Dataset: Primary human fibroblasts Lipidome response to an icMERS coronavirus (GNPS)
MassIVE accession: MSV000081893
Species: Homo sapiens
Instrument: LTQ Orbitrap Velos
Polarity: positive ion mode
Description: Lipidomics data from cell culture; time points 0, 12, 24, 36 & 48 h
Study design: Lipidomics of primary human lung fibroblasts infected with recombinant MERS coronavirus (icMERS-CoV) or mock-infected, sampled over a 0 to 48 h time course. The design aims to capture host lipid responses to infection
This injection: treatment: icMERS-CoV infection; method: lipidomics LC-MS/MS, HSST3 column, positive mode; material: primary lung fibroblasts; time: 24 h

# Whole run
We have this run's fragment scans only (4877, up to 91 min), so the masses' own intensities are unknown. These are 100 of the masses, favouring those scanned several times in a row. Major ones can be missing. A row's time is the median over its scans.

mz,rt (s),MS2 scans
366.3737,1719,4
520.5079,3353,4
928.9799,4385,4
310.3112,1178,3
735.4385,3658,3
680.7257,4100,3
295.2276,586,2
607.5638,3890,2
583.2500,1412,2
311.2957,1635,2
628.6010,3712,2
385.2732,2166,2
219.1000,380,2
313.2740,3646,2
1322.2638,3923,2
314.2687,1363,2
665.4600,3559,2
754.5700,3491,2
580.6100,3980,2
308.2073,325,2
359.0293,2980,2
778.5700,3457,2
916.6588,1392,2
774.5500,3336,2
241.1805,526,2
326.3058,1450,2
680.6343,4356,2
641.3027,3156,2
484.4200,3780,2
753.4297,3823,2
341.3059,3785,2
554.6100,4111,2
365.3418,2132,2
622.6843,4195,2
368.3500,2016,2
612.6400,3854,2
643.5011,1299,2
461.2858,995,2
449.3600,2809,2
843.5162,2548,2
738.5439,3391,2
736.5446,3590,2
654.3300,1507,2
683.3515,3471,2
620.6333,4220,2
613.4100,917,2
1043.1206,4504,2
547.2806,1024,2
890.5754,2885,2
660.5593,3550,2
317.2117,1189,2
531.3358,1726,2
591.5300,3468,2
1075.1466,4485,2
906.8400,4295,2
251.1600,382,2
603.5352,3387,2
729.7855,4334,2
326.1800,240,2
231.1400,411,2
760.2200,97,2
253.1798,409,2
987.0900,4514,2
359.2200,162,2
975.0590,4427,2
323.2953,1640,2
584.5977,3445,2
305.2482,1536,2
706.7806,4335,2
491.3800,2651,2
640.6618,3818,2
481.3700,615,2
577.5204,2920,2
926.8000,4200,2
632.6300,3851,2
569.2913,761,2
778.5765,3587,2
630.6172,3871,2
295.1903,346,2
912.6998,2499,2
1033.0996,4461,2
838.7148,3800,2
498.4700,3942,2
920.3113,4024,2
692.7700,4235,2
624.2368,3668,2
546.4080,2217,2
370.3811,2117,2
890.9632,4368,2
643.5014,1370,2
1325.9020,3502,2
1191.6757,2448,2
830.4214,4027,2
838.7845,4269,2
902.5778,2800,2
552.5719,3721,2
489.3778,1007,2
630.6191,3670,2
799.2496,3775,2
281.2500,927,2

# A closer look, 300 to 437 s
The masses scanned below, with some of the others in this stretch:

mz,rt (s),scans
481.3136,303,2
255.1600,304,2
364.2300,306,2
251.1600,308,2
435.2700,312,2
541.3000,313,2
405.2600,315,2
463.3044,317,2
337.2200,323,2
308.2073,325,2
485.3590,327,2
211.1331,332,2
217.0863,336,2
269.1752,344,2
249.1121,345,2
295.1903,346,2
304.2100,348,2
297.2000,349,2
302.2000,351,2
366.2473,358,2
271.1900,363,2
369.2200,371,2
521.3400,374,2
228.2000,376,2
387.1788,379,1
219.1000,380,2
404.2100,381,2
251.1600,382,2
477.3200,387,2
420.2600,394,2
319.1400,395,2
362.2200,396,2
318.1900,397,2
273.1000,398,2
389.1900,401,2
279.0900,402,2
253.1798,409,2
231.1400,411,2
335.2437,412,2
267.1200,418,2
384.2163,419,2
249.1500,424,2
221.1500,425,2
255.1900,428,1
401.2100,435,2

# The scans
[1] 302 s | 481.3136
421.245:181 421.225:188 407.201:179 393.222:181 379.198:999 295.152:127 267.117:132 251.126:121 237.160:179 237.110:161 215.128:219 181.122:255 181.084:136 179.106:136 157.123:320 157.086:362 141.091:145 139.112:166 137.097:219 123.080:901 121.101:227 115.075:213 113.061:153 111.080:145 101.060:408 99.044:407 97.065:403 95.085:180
Fragments with one fitting formula: 121.101 C9H13+, 113.061 C6H9O2+, 95.085 C7H11+.

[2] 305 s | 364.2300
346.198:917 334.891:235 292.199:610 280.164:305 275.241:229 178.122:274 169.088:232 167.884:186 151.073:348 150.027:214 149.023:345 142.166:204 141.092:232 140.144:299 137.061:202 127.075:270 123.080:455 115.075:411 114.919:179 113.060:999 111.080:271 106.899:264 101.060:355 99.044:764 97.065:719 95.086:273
Fragments with one fitting formula: 141.092 C8H13O2+, 140.144 C9H18N+, 95.086 C7H11+.

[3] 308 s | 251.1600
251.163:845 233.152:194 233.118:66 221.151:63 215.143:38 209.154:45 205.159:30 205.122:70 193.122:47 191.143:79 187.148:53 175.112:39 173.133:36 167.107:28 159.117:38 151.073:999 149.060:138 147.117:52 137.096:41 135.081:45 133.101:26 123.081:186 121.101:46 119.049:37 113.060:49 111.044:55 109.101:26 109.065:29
Best ion formula, uncertain: C10H23N2O5+. This spectrum alone may not be enough to confirm it.

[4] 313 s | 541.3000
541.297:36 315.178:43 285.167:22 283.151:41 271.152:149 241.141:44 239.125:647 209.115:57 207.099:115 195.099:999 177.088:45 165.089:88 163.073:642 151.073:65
Tentative formulas, best first: C26H46NaO10+, score 0.11.

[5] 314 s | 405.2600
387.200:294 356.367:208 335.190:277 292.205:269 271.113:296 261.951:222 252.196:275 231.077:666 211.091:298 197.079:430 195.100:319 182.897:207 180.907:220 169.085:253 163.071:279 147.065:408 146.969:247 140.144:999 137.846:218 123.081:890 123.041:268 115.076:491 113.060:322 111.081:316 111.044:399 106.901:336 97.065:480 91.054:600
Fragments with one fitting formula: 140.144 C9H18N+, 91.054 C7H7+. Often a marker: 91.054 (benzyl or tropylium); isomers are possible.

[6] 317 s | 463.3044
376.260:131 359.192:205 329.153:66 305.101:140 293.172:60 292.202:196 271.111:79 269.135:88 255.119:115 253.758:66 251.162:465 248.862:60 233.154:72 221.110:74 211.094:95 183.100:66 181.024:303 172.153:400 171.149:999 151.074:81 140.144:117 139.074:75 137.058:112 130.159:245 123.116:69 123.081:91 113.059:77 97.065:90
Fragments with one fitting formula: 140.144 C9H18N+, 130.159 C8H20N+, 123.116 C9H15+, 123.081 C8H11O+.

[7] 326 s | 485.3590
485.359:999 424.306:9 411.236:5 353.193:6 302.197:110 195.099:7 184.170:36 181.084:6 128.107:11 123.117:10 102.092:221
[M+H]+ of C26H48N2O6, probably CC1(C)CC(OC(=O)CCC(=O)OC2CC(C)(C)N(CCO)C(C)(C)C2)CC(C)(C)N1CCO. Class: Piperidines.
Ranked candidates for C26H48N2O6 [M+H]+: CC1(C)CC(OC(=O)CCC(=O)OC2CC(C)(C)N(CCO)C(C)(C)C2)CC(C)(C)N1CCO: 0.71; CCON1C(C)(C)CC(OC(=O)CCC(=O)OC2CC(C)(C)N(OCC)C(C)(C)C2)CC1(C)C: 0.04; not listed: 0.25

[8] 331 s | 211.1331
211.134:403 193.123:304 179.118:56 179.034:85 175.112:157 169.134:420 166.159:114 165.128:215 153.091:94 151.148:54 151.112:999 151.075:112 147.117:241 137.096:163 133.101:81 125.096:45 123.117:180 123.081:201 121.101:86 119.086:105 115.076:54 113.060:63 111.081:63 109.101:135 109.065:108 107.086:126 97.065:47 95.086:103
Ion C12H19O3+, likely [M+H]+ of C12H18O3; structure open.

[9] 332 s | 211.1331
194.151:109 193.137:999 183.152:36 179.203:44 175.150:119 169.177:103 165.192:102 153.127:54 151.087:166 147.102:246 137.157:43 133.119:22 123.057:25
Composition C12H19O3+; not identified further. A better scan would help confirm this. Some main peaks are unassigned, so the spectrum may be mixed.

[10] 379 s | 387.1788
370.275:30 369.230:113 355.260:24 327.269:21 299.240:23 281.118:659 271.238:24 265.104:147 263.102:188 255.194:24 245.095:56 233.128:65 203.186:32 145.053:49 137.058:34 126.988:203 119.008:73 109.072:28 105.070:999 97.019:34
Ion C22H27O6+, likely [M+H]+ of C22H26O6; structure open. A better scan would help confirm this.
Ranked candidates for C22H26O6 [M+H]+: Cc1ccc(C2OC3COC(c4ccc(C)cc4)OC3C(C(O)CO)O2)cc1: 0.33; not listed: 0.67

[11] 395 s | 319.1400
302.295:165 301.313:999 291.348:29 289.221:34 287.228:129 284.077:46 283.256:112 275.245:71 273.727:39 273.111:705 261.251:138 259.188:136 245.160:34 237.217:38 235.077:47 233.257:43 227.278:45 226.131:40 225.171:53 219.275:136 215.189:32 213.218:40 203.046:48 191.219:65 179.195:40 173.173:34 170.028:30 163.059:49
Best ion formula, uncertain: C14H23O8+. A better scan would help confirm this.

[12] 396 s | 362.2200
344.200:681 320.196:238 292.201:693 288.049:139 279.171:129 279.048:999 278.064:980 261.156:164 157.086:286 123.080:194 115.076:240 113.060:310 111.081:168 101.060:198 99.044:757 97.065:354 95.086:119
Best ion formula, uncertain: C17H32NO7+. A better scan would help confirm this.

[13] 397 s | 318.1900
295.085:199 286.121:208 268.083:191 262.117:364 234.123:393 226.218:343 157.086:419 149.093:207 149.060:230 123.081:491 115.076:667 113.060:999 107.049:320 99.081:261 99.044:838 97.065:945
Tentative formulas, best first: C15H28NO6+, score 0.20.

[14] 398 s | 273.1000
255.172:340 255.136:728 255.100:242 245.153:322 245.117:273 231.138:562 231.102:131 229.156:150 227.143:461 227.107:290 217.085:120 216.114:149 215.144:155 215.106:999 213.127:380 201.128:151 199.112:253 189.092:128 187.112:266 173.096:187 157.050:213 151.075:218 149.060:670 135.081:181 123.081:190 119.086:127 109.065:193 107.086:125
Fragments with one fitting formula: 119.086 C9H11+, 107.086 C8H11+.

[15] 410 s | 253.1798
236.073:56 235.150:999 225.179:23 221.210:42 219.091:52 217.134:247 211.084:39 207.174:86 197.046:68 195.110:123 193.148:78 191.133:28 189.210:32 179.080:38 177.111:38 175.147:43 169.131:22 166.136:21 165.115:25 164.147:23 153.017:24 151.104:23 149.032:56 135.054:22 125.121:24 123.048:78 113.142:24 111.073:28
Composition C15H25O3+; not identified further. A better scan would help confirm this. Some main peaks are unassigned, so the spectrum may be mixed.

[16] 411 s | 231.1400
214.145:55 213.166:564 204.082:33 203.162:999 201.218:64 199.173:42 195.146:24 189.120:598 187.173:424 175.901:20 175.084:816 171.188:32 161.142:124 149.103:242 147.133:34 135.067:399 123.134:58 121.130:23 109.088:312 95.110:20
Best ion formula, uncertain: C15H19O2+. A better scan would help confirm this. Some main peaks are unassigned, so the spectrum may be mixed.

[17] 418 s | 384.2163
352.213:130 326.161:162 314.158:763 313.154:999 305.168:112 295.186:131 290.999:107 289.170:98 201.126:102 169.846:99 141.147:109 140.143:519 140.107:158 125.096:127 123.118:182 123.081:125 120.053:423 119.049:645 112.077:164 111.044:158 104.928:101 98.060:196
Fragments with one fitting formula: 140.143 C9H18N+, 123.118 C9H15+, 123.081 C8H11O+, 112.077 C6H10NO+.

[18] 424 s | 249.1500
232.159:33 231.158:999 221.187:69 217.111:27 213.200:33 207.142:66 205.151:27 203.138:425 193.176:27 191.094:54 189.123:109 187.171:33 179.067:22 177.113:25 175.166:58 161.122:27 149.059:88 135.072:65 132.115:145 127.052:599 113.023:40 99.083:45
Composition C15H21O3+; not identified further. A better scan would help confirm this. Some main peaks are unassigned, so the spectrum may be mixed.

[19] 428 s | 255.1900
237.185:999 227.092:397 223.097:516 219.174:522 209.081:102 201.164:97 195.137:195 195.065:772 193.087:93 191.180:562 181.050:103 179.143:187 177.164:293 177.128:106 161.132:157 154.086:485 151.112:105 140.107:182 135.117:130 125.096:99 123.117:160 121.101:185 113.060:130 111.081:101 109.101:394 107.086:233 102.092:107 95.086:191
Fragments with one fitting formula: 123.117 C9H15+, 121.101 C9H13+, 109.101 C8H13+, 107.086 C8H11+, 95.086 C7H11+.

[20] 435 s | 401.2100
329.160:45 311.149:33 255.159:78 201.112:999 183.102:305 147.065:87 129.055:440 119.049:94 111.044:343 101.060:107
Tentative formulas, best first: C20H34O6P+, score 0.31; C19H33N2O5S+, score 0.08.

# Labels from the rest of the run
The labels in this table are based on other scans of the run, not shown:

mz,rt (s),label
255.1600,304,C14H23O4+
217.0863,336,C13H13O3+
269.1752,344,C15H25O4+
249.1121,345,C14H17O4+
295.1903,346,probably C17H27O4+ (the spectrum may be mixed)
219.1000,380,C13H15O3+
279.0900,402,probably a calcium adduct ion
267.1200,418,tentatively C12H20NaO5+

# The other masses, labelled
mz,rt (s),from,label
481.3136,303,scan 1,unknown
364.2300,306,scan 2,unknown
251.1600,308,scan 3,tentatively C10H23N2O5+
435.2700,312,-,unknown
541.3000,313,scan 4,unknown
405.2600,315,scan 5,unknown
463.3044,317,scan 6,unknown
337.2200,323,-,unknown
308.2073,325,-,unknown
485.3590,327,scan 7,"likely CC1(C)CC(OC(=O)CCC(=O)OC2CC(C)(C)N(CCO)C(C)(C)C2)CC(C)(C)N1CCO, C26H48N2O6 [M+H]+, usually a lab contaminant"
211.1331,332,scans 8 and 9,probably C12H18O3 [M+H]+
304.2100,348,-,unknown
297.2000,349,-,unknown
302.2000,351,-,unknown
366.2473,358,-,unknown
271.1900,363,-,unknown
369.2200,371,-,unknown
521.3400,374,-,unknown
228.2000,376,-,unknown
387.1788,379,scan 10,probably C22H26O6 [M+H]+
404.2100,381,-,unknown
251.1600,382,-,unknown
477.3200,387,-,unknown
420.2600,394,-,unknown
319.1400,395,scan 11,tentatively C14H23O8+
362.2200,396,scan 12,tentatively C17H32NO7+
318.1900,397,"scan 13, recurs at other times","unknown (perhaps background, or a peak's tail)"
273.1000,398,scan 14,unknown
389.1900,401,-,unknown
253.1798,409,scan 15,probably C15H25O3+ (the spectrum may be mixed)
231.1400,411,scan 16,tentatively C15H19O2+ (the spectrum may be mixed)
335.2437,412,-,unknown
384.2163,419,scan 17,unknown
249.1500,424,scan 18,probably C15H21O3+ (the spectrum may be mixed)
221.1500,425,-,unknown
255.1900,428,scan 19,unknown
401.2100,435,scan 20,unknown